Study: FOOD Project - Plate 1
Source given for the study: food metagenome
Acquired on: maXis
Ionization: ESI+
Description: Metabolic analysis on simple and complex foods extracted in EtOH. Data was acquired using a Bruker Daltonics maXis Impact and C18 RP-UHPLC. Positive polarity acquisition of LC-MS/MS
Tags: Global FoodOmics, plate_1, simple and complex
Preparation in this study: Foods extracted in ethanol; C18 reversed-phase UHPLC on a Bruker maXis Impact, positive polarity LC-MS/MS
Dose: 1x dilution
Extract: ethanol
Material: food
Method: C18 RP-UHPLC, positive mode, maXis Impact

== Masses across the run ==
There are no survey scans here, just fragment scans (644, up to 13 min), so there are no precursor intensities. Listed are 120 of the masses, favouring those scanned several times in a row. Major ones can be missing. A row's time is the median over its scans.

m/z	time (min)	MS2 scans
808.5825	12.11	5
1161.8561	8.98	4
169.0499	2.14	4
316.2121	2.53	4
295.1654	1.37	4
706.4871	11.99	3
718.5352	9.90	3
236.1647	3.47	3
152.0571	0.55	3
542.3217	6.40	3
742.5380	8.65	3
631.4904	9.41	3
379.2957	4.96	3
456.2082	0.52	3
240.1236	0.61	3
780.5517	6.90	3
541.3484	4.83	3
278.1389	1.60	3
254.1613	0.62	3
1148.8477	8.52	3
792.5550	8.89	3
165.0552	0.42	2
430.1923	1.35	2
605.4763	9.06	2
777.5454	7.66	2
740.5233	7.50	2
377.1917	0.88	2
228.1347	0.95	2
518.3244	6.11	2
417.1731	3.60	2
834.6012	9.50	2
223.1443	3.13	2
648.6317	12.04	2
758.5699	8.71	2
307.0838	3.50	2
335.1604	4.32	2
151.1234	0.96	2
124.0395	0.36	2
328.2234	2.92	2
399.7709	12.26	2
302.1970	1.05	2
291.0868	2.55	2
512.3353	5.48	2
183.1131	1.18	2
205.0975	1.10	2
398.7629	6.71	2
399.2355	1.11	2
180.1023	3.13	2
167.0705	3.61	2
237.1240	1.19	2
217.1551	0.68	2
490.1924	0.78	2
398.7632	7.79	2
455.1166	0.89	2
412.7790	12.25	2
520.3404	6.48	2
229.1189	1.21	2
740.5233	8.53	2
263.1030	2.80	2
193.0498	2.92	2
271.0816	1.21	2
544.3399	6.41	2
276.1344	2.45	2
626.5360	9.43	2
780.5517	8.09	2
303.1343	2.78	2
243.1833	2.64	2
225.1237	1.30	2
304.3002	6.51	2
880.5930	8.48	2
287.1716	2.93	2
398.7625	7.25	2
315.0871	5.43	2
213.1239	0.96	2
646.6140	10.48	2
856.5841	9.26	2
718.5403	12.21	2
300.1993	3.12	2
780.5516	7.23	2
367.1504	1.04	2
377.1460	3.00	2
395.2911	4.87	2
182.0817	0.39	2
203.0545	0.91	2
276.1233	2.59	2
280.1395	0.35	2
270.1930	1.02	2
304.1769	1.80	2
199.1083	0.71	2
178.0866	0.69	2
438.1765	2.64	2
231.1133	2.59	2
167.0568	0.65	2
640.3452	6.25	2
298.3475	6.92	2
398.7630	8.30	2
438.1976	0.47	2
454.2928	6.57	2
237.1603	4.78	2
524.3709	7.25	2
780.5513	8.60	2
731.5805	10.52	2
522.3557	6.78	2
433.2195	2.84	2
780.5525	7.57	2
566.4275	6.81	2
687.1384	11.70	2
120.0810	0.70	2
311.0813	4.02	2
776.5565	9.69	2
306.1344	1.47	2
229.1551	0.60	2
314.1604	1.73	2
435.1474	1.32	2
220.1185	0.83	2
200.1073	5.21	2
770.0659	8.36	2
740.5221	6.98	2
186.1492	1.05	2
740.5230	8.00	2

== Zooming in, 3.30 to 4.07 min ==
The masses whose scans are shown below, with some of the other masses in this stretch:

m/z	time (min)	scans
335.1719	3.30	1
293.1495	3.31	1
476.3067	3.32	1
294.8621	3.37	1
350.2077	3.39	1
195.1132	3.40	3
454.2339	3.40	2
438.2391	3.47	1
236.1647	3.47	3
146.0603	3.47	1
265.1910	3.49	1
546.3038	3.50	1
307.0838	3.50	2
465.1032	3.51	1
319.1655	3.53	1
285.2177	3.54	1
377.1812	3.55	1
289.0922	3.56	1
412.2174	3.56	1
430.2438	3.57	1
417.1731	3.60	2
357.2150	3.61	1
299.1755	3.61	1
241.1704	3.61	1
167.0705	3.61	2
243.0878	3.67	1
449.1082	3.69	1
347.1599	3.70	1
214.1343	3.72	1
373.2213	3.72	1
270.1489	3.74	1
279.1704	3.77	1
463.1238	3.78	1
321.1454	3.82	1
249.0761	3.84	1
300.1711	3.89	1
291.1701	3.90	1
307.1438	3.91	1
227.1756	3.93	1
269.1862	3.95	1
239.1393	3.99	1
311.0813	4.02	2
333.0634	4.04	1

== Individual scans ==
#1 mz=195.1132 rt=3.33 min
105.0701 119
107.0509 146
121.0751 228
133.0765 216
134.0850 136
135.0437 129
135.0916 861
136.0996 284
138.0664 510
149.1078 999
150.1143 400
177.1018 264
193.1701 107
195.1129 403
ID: Ion C10H15N2O2+, likely [M+H]+ of C10H14N2O2; structure open. Estimated probability 0.93.
Peaks:
  105.0701 C8H9+ (C2H6N2O2 lost)
  133.0765 C8H9N2+ (C2H6O2 lost)
  135.0437 C8H7O2+ (C2H8N2 lost)
  135.0916 C8H11N2+ (C2H4O2 lost)
  136.0996 C8H12N2+•
  149.1078 C9H13N2+ (CH2O2 lost)
  150.1143 C9H14N2+•
  177.1018 C10H13N2O+ (H2O lost)
  195.1129 C10H15N2O2+ precursor

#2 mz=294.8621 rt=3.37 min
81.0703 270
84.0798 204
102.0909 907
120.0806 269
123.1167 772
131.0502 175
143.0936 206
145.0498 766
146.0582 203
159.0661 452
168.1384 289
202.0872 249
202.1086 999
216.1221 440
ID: Fragments with one fitting formula: 81.0703 C6H9+.

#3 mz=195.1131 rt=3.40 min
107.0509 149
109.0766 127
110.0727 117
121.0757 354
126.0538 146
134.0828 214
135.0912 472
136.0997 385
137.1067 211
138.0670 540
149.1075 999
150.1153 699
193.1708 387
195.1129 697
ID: Ion C10H15N2O2+, likely [M+H]+ of C10H14N2O2; structure open. Estimated probability 0.92.
Peaks:
  109.0766 C6H9N2+ (C4H6O2 lost)
  121.0757 C7H9N2+ (C3H6O2 lost)
  135.0912 C8H11N2+ (C2H4O2 lost)
  136.0997 C8H12N2+•
  137.1067 C8H13N2+ (C2H2O2 lost)
  138.0670 C8H10O2+•
  149.1075 C9H13N2+ (CH2O2 lost)
  150.1153 C9H14N2+•
  195.1129 C10H15N2O2+ precursor

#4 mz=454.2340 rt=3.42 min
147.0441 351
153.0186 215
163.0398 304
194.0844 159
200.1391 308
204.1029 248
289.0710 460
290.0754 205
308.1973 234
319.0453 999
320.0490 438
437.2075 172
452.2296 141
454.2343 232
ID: Ion C25H32N3O5+, likely [M+H]+ of C25H31N3O5; structure open. Estimated probability 0.71.
Peaks:
  147.0441 C9H7O2+
  153.0186 C7H5O4+
  163.0398 C9H7O3+
  194.0844 C13H10N2+•
  200.1391 C9H18N3O2+
  204.1029 C12H14NO2+
  289.0710 C13H11N3O5+•
  308.1973 C16H26N3O3+
  437.2075 C25H29N2O5+ (NH3 lost)
  454.2343 C25H32N3O5+ precursor

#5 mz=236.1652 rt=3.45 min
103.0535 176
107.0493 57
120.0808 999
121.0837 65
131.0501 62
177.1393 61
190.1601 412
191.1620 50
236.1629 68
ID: [M+H]+ of C14H21NO2; a weak lead is 2-(pentylamino)-3-phenylpropanoic acid, CCCCCNC(Cc1ccccc1)C(=O)O or something close to it. Estimated probability 0.51. Likely class: Carboxylic acids and derivatives.
Peaks:
  103.0535 C8H7+
  107.0493 C7H7O+
  120.0808 C8H10N+
  190.1601 C13H20N+ (CH2O2 lost)
  236.1629 C14H22NO2+ precursor
Ranked candidates for C14H21NO2 [M+H]+:
  2-(pentylamino)-3-phenylpropanoic acid, CCCCCNC(Cc1ccccc1)C(=O)O, p=0.39
  2-(3-methylbutylamino)-3-phenylpropanoic acid, CC(C)CCNC(Cc1ccccc1)C(=O)O, p=0.16
  other, p=0.45

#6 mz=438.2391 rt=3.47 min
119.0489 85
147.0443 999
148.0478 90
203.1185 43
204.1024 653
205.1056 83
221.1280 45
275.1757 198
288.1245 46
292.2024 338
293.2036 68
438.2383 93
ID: Putatively Dicoumaroyl Spermidine (C25H31N3O4, [M+H]+): O=C(C=Cc1ccc(O)cc1)NCCCCNCCCNC(=O)C=Cc1ccc(O)cc1. Belongs to Benzene and substituted derivatives.
Peaks:
  119.0489 C8H7O+ (*C=Cc1ccc(O)cc1)
  147.0443 C9H7O2+ coumaroyl acylium
  203.1185 C12H15N2O+
  204.1024 C12H14NO2+ (*CCCNC(=O)C=Cc1ccc(O)cc1)
  221.1280 C12H17N2O2+ (*NCCCNC(=O)C=Cc1ccc(O)cc1)
  275.1757 C16H23N2O2+
  292.2024 C16H26N3O2+
  438.2383 C25H32N3O4+ precursor

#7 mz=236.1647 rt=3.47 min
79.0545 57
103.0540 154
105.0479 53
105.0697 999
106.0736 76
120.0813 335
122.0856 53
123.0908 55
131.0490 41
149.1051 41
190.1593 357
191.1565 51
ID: Ion C14H22NO2+, likely [M+H]+ of C14H21NO2; structure open. Estimated probability 0.94.
Peaks:
  79.0545 C6H7+
  103.0540 C8H7+
  105.0697 C8H9+
  120.0813 C8H10N+
  190.1593 C13H20N+ (CH2O2 lost)
Ranked candidates for C14H21NO2 [M+H]+:
  4-methyl-2-(2-phenylethylamino)pentanoic acid, CC(C)CC(NCCc1ccccc1)C(=O)O, p=0.10
  2-(pentylamino)-3-phenylpropanoic acid, CCCCCNC(Cc1ccccc1)C(=O)O, p=0.06
  other, p=0.84

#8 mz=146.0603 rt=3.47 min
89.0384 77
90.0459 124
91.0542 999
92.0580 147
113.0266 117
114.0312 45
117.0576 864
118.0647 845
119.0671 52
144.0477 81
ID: The ion is C9H8NO+. Estimated probability 1.00.
Peaks:
  89.0384 C7H5+ (C2H3NO lost)
  90.0459 C7H6+•
  91.0542 C7H7+ (C2HNO lost)
  117.0576 C8H7N+•
  118.0647 C8H8N+ (CO lost)

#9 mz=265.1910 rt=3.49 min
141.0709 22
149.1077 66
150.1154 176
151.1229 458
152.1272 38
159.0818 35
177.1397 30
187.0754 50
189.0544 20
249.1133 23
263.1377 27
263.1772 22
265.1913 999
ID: Candidate ion formulas, none certain: C15H25N2O2+, score 0.54. The first would be C15H24N2O2 as [M+H]+. If C15H25N2O2+: assigned product ions: 177.1397 C11H17N2+, 151.1229 C9H15N2+, 149.1077 C9H13N2+, 141.0709 C11H9+.

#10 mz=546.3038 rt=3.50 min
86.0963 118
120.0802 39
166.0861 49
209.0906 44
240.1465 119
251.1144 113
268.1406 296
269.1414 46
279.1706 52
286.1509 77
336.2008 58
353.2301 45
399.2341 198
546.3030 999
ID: Ion C26H40N7O6+, likely [M+H]+ of C26H39N7O6; structure open. Estimated probability 0.96. Likely class: Polypeptides.
Peaks:
  86.0963 C5H12N+
  120.0802 C8H10N+
  166.0861 C9H12NO2+
  240.1465 C10H18N5O2+
  251.1144 C11H15N4O3+
  268.1406 C11H18N5O3+
  279.1706 C15H23N2O3+
  286.1509 C11H20N5O4+
  353.2301 C16H29N6O3+
  399.2341 C17H31N6O5+
  546.3030 C26H40N7O6+ precursor
Ranked candidates for C26H39N7O6 [M+H]+:
  CC(C)CC(NC(=O)C(CCCNC(=N)N)NC(=O)C1CCC(=O)N1)C(=O)NC(Cc1ccccc1)C(=O)O (in silico), p=0.09
  CCC(C)C(NC(=O)C(CCCNC(=N)N)NC(=O)C1CCC(=O)N1)C(=O)NC(Cc1ccccc1)C(=O)O (in silico), p=0.08
  other, p=0.83

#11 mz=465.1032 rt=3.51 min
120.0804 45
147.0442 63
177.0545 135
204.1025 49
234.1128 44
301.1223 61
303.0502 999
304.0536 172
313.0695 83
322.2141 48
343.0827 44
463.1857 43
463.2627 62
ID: Formula C21H20O12, ion [M+H]+. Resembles Hyperoside (O=c1c(OC2OC(CO)C(O)C(O)C2O)c(-c2ccc(O)c(O)c2)oc2cc(O)cc(O)c12) but not peak for peak; possibly an isomer. Alternative with the same formula: Isoquercitroside (O=c1c(OC2OC(C(O)CO)C(O)C2O)c(-c2ccc(O)c(O)c2)oc2cc(O)cc(O)c12). Compound class: Phenylpropanoids and polyketides / Flavonoids.
Peaks:
  303.0502 C15H11O7+

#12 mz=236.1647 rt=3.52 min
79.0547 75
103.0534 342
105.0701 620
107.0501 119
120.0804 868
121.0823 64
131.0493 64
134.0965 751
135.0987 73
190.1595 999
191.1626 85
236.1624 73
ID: [M+H]+ of C14H21NO2; a weak lead is 2-(pentylamino)-3-phenylpropanoic acid, CCCCCNC(Cc1ccccc1)C(=O)O or something close to it. Estimated probability 0.51. Likely class: Carboxylic acids and derivatives.
Peaks:
  79.0547 C6H7+
  103.0534 C8H7+
  105.0701 C8H9+
  107.0501 C7H7O+
  120.0804 C8H10N+
  134.0965 C9H12N+
  190.1595 C13H20N+ (CH2O2 lost)
  236.1624 C14H22NO2+ precursor
Ranked candidates for C14H21NO2 [M+H]+:
  2-(pentylamino)-3-phenylpropanoic acid, CCCCCNC(Cc1ccccc1)C(=O)O, p=0.39
  2-(3-methylbutylamino)-3-phenylpropanoic acid, CC(C)CCNC(Cc1ccccc1)C(=O)O, p=0.16
  other, p=0.45

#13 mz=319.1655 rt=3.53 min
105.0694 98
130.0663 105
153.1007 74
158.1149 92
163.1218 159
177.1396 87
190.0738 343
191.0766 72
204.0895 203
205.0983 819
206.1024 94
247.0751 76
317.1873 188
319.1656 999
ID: Ion C17H23N2O4+, likely [M+H]+ of C17H22N2O4; structure open. Estimated probability 0.80.
Peaks:
  105.0694 C8H9+
  177.1396 C11H17N2+
  190.0738 C10H10N2O2+•
  204.0895 C11H12N2O2+•
  205.0983 C11H13N2O2+
  319.1656 C17H23N2O4+ precursor

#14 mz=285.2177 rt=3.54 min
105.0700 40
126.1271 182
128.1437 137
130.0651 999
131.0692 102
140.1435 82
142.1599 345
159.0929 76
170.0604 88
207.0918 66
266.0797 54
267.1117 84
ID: Candidate ion formulas, none certain: C15H29N2O3+, score 0.55. The first would be C15H28N2O3 as [M+H]+. If C15H29N2O3+: assigned product ions: 142.1599 C9H20N+, 140.1435 C9H18N+, 130.0651 C9H8N+, 128.1437 C8H18N+, 126.1271 C8H16N+, 105.0700 C8H9+.

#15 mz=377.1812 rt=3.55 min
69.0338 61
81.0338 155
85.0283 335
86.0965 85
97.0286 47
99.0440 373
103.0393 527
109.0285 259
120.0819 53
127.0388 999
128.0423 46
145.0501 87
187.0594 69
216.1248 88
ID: The ion is C17H29O9+. Estimated probability 0.93.
Peaks:
  69.0338 C4H5O+
  81.0338 C5H5O+
  85.0283 C4H5O2+
  97.0286 C5H5O2+
  99.0440 C5H7O2+
  103.0393 C4H7O3+
  109.0285 C6H5O2+
  127.0388 C6H7O3+
  145.0501 C6H9O4+
  187.0594 C8H11O5+
Ranked candidates for C17H30O10 [M+H-H2O]+:
  CCCC(C)OC1OC(COC(=O)CC(C)(O)CC(=O)O)C(O)C(O)C1O, p=0.11
  other, p=0.89

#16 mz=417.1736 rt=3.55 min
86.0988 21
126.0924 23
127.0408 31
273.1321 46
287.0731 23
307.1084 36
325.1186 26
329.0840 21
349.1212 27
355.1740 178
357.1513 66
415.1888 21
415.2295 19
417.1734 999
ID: Ion C17H30NaO10+, likely [M+Na]+ of C17H30O10; structure open. Estimated probability 0.77.
Peaks:
  287.0731 C10H16NaO8+
  329.0840 C12H18NaO9+ (C5H12O lost)
  355.1740 C16H28NaO7+ (CH2O3 lost)
  357.1513 C15H26NaO8+ (C2H4O2 lost)
  417.1734 C17H30NaO10+ precursor
Ranked candidates for C17H30O10 [M+Na]+:
  CCCC(C)OC1OC(COC(=O)CC(C)(O)CC(=O)O)C(O)C(O)C1O, p=0.40
  other, p=0.60

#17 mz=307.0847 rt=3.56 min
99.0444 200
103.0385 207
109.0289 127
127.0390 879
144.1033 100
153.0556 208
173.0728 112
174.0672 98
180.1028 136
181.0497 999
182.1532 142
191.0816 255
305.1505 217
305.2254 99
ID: Candidate ion formulas, none certain: C15H16ClN2O3+, score 0.25. Fragments with one fitting formula: 153.0556 C8H9O3+, 109.0289 C6H5O2+, 103.0385 C4H7O3+, 99.0444 C5H7O2+.

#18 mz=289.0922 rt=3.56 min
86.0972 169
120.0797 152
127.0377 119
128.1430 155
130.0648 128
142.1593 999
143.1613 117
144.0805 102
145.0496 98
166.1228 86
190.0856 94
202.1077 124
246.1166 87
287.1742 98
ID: Fragments with one fitting formula: 130.0648 C9H8N+, 86.0972 C5H12N+. Possible markers: 86.0972 (leucine or isoleucine immonium).

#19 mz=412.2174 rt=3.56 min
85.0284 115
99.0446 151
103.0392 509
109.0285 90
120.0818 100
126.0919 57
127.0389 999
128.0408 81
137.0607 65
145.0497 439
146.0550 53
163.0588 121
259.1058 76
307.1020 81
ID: Elutes with scan 16, and the two masses fit one molecule, C17H30O10, as [M+Na]+ there and [M+NH4]+ here. The ion is then C17H34NO10+.
Peaks:
  85.0284 C4H5O2+
  99.0446 C5H7O2+
  103.0392 C4H7O3+
  109.0285 C6H5O2+
  127.0389 C6H7O3+
  137.0607 C8H9O2+
  145.0497 C6H9O4+
Ranked candidates for C17H30O10 [M+NH4]+:
  CCCC(C)OC1OC(COC(=O)CC(C)(O)CC(=O)O)C(O)C(O)C1O, p=0.23
  CC(C)CCOC1OC(COC(=O)CC(C)(O)CC(=O)O)C(O)C(O)C1O (in silico), p=0.03
  other, p=0.74

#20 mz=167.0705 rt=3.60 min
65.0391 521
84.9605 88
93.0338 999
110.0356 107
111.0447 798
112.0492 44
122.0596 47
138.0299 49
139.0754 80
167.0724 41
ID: The ion is C9H11O3+. Estimated probability 1.00. Likely class: Organooxygen compounds.
Peaks:
  65.0391 C5H5+
  93.0338 C6H5O+ (C3H6O2 lost)
  110.0356 C6H6O2+•
  111.0447 C6H7O2+ (C3H4O lost)
  139.0754 C8H11O2+ (CO lost)
  167.0724 C9H11O3+ precursor

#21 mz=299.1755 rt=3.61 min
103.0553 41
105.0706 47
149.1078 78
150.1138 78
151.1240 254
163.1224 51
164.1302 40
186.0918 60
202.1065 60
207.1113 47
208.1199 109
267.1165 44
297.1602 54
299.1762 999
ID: Ion formula probably C18H23N2O2+. Estimated probability 0.52.
Peaks:
  103.0553 C8H7+
  105.0706 C8H9+
  149.1078 C9H13N2+
  151.1240 C9H15N2+
  163.1224 C10H15N2+
  164.1302 C10H16N2+•
  186.0918 C12H12NO+
  208.1199 C11H16N2O2+•
  299.1762 C18H23N2O2+ precursor

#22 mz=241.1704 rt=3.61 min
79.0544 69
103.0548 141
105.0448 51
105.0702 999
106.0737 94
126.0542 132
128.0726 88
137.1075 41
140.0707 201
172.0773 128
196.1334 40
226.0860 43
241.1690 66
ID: Ion C16H21N2+, likely [M+H]+ of C16H20N2; structure open. Estimated probability 0.93.
Peaks:
  79.0544 C6H7+
  103.0548 C8H7+
  105.0448 C6H5N2+
  105.0702 C8H9+
  137.1075 C8H13N2+
  241.1690 C16H21N2+ precursor
Ranked candidates for C16H20N2 [M+H]+:
  1,2-bis(2-phenylethyl)hydrazine, c1ccc(CCNNCCc2ccccc2)cc1, p=0.23
  other, p=0.77

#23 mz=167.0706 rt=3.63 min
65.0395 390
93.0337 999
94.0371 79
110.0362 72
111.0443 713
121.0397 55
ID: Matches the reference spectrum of 3-Ethoxy-4-hydroxybenzaldehyde. Formula C9H10O3, ion [M+H]+, structure CCOc1cc(C=O)ccc1O. Class: Organic oxygen compounds > Organooxygen compounds.
Peaks:
  65.0395 C5H5+
  93.0337 C6H5O+ (C3H6O2 lost)
  111.0443 C6H7O2+ (C3H4O lost)

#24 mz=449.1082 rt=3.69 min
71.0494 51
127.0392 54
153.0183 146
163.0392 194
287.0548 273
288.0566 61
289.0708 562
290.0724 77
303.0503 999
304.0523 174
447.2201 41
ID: Formula C21H20O11, ion [M+H]+. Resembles quercitrin (CC1OC(Oc2c(-c3ccc(O)c(O)c3)oc3cc(O)cc(O)c3c2=O)C(O)C(O)C1O) but not peak for peak; possibly an isomer. Class: Phenylpropanoids and polyketides > Flavonoids.
Peaks:
  71.0494 C4H7O+
  153.0183 C7H5O4+
  287.0548 C15H11O6+
  303.0503 C15H11O7+

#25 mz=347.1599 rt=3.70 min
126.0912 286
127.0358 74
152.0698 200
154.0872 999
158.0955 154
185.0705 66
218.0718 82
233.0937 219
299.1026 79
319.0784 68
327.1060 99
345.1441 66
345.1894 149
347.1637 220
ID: Ion C18H23N2O5+, likely [M+H]+ of C18H22N2O5; structure open. Estimated probability 0.71.
Peaks:
  126.0912 C7H12NO+
  152.0698 C8H10NO2+
  154.0872 C8H12NO2+
  185.0705 C11H9N2O+
  299.1026 C16H15N2O4+
  347.1637 C18H23N2O5+ precursor

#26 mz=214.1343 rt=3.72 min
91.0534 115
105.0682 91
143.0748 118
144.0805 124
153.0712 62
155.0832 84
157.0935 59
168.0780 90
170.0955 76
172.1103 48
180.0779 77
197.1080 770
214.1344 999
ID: Ion C13H16N3+, likely [M+H]+ of C13H15N3; structure open. Estimated probability 0.81.
Peaks:
  91.0534 C7H7+
  144.0805 C10H10N+ (C3H6N2 lost)
  197.1080 C13H13N2+ (NH3 lost)
  214.1344 C13H16N3+ precursor

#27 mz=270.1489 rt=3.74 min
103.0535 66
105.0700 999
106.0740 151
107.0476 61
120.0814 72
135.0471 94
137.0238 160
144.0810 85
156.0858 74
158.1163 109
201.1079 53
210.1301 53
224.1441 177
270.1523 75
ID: Ion C17H20NO2+, likely [M+H]+ of C17H19NO2; structure open. Estimated probability 0.98.
Peaks:
  103.0535 C8H7+
  105.0700 C8H9+
  120.0814 C8H10N+
  144.0810 C10H10N+
  224.1441 C16H18N+ (CH2O2 lost)
  270.1523 C17H20NO2+ precursor

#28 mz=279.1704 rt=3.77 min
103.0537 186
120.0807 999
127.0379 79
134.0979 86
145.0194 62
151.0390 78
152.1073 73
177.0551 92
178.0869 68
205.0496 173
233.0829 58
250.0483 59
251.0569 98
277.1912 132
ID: Ion C15H23N2O3+, likely [M+H]+ of C15H22N2O3; structure open. Estimated probability 0.90. Likely class: Carboxylic acids and derivatives.
Peaks:
  103.0537 C8H7+
  120.0807 C8H10N+
  151.0390 C8H7O3+
  152.1073 C9H14NO+
  177.0551 C10H9O3+
  178.0869 C10H12NO2+

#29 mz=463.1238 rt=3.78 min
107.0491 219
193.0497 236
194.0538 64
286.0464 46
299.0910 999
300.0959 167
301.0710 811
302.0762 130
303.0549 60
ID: The ion is C22H23O11+. Estimated probability 1.00. Likely class: Flavonoids.
Peaks:
  107.0491 C7H7O+
  193.0497 C10H9O4+
  299.0910 C17H15O5+
  301.0710 C16H13O6+

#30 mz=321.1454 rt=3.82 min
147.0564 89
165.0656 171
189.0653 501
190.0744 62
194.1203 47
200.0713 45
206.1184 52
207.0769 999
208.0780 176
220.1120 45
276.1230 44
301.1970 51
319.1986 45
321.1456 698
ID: Candidate ion formulas, none certain: C16H21N2O5+, score 0.20.

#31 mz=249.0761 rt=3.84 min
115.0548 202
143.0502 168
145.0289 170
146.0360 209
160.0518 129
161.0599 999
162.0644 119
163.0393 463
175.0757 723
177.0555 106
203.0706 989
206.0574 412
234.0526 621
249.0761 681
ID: Ion C13H13O5+, likely [M+H]+ of C13H12O5; structure open. Estimated probability 0.99.
Peaks:
  115.0548 C9H7+
  143.0502 C10H7O+
  145.0289 C9H5O2+
  146.0360 C9H6O2+•
  160.0518 C10H8O2+•
  161.0599 C10H9O2+ (C3H4O3 lost)
  163.0393 C9H7O3+ (C4H6O2 lost)
  175.0757 C11H11O2+ (C2H2O3 lost)
  177.0555 C10H9O3+ (C3H4O2 lost)
  203.0706 C12H11O3+ (CH2O2 lost)
  206.0574 C11H10O4+•
  234.0526 C12H10O5+•
  249.0761 C13H13O5+ precursor

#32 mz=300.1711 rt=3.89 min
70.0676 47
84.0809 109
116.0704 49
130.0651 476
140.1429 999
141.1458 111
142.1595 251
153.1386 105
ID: Candidate ion formulas, none certain: C17H22N3O2+, score 0.81. The first would be C17H21N3O2 as [M+H]+. If C17H22N3O2+: peaks explained: 153.1386 C9H17N2+, 140.1429 C9H18N+, 130.0651 C9H8N+, 116.0704 C5H10NO2+, 84.0809 C5H10N+.

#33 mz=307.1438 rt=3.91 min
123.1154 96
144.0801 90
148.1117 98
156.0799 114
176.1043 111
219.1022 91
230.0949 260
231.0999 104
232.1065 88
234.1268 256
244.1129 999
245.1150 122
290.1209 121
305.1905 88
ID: Candidate ion formulas, none certain: C19H19N2O2+, score 0.82; C11H23N4O4S+, score 0.10. The first would be C19H18N2O2 as [M+H]+. If C19H19N2O2+: fragment formulas: 244.1129 C18H14N+, 234.1268 C17H16N+, 148.1117 C10H14N+, 144.0801 C10H10N+.

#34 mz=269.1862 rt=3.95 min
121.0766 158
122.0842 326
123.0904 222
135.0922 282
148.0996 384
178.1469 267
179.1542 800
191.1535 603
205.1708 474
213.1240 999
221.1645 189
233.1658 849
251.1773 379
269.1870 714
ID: Ion C14H25N2O3+, likely [M+H]+ of C14H24N2O3; structure open. Estimated probability 0.99. Likely class: Diazines.
Peaks:
  121.0766 C7H9N2+
  122.0842 C7H10N2+•
  135.0922 C8H11N2+
  148.0996 C9H12N2+•
  178.1469 C11H18N2+•
  179.1542 C11H19N2+ (C3H6O3 lost)
  191.1535 C12H19N2+ (C2H6O3 lost)
  205.1708 C13H21N2+ (CH2O2 + H2O lost)
  213.1240 C10H17N2O3+ (C4H8 lost)
  221.1645 C13H21N2O+ (CH4O2 lost)
  233.1658 C14H21N2O+ (2 H2O lost)
  269.1870 C14H25N2O3+ precursor

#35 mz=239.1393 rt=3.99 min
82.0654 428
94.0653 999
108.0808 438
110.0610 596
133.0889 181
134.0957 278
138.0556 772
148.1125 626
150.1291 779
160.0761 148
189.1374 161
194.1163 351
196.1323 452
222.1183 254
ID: Ion formula probably C12H19N2O3+. Estimated probability 0.78.
Peaks:
  82.0654 C5H8N+
  94.0653 C6H8N+
  108.0808 C7H10N+
  110.0610 C6H8NO+
  134.0957 C9H12N+
  138.0556 C7H8NO2+
  148.1125 C10H14N+ (C2H5NO3 lost)
  160.0761 C10H10NO+
Ranked candidates:
  CCC(C)C1C(=O)OCc2ccc(C=O)n21 as [M+NH4]+, p=0.05
  CC(=O)NCCCCn1c(C=O)ccc1CO as [M+H]+, p=0.05
  other, p=0.90

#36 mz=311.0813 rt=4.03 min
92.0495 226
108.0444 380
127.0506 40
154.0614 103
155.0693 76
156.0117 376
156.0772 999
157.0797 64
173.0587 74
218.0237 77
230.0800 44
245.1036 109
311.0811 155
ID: Likely Sulfadimethoxine, COc1cc(NS(=O)(=O)c2ccc(N)cc2)nc(OC)n1 (C12H14N4O4S, [M+H]+). Estimated probability 0.79. Likely class: Benzene and substituted derivatives.
Peaks:
  92.0495 C6H6N+ (*c1ccc(N)cc1)
  108.0444 C6H6NO+
  127.0506 C5H7N2O2+
  154.0614 C6H8N3O2+ (*Nc1cc(OC)nc(OC)n1)
  156.0117 C6H6NO2S+ (*S(=O)(=O)c1ccc(N)cc1)
  156.0772 C6H10N3O2+ (*Nc1cc(OC)nc(OC)n1)
  218.0237 C6H8N3O4S+ (*S(=O)(=O)Nc1cc(OC)nc(OC)n1)
  245.1036 C12H13N4O2+ (H2O2S lost)
  311.0811 C12H15N4O4S+ precursor
Ranked candidates for C12H14N4O4S [M+H]+:
  Sulfadimethoxine, COc1cc(NS(=O)(=O)c2ccc(N)cc2)nc(OC)n1, p=0.79
  sulphamoprine, COc1cc(OC)nc(NS(=O)(=O)c2ccc(N)cc2)n1, p=0.09
  Sulfadoxine, COc1ncnc(NS(=O)(=O)c2ccc(N)cc2)c1OC, p=0.05
  other, p=0.07

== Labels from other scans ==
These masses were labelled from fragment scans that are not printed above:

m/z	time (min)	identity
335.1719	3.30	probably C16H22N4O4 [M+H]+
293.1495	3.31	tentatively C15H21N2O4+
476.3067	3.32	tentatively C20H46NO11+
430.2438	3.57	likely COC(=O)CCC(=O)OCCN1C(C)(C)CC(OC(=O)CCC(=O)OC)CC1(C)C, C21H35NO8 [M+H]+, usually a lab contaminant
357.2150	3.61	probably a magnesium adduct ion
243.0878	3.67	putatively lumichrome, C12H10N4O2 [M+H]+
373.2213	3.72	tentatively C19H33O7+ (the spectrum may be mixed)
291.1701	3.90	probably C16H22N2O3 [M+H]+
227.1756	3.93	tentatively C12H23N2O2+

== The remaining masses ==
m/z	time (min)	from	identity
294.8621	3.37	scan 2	unknown
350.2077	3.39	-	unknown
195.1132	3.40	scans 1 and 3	probably C10H14N2O2 [M+H]+
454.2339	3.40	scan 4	probably C25H31N3O5 [M+H]+
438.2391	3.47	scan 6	putatively Dicoumaroyl Spermidine, C25H31N3O4 [M+H]+
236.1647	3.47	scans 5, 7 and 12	tentatively 2-(pentylamino)-3-phenylpropanoic acid or an isomer, C14H21NO2 [M+H]+
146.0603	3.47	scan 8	C9H8NO+
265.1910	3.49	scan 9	unknown
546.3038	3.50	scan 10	probably C26H39N7O6 [M+H]+
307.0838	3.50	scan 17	unknown
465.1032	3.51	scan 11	tentatively Hyperoside or an isomer, C21H20O12 [M+H]+
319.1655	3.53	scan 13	probably C17H22N2O4 [M+H]+
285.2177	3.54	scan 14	unknown
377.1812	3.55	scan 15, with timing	probably [M+H-H2O]+ of the molecule that gives 412.2174 (C17H30O10)
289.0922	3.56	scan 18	unknown
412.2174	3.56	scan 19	probably C17H30O10 [M+NH4]+
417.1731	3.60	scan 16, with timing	probably [M+Na]+ of the molecule that gives 412.2174 (C17H30O10)
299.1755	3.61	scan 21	tentatively C18H23N2O2+
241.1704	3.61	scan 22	probably C16H20N2 [M+H]+
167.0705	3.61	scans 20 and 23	putatively 3-Ethoxy-4-hydroxybenzaldehyde, C9H10O3 [M+H]+
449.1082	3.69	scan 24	tentatively quercitrin or an isomer, C21H20O11 [M+H]+
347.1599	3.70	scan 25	probably C18H22N2O5 [M+H]+
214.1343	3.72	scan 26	probably C13H15N3 [M+H]+
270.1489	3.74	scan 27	probably C17H19NO2 [M+H]+
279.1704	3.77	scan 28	probably C15H22N2O3 [M+H]+
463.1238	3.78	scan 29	C22H23O11+
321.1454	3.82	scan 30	unknown
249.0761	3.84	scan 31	probably C13H12O5 [M+H]+
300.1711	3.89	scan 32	unknown
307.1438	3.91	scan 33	unknown
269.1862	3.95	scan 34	probably C14H24N2O3 [M+H]+
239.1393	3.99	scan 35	tentatively C12H19N2O3+
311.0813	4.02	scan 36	likely Sulfadimethoxine, C12H14N4O4S [M+H]+, often an added standard
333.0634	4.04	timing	probably [M+Na]+ of the molecule that gives 311.0813 (likely Sulfadimethoxine), often an added standard

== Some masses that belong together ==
- At 3.56 min, 3 masses probably come from one molecule, C17H30O10: 412.2174 [M+NH4]+, 417.1731 [M+Na]+ and 377.1812 [M+H-H2O]+.
- At 4.02 min, 2 masses probably come from one molecule, likely Sulfadimethoxine (C12H14N4O4S), often an added standard: 311.0813 [M+H]+ and 333.0634 [M+Na]+.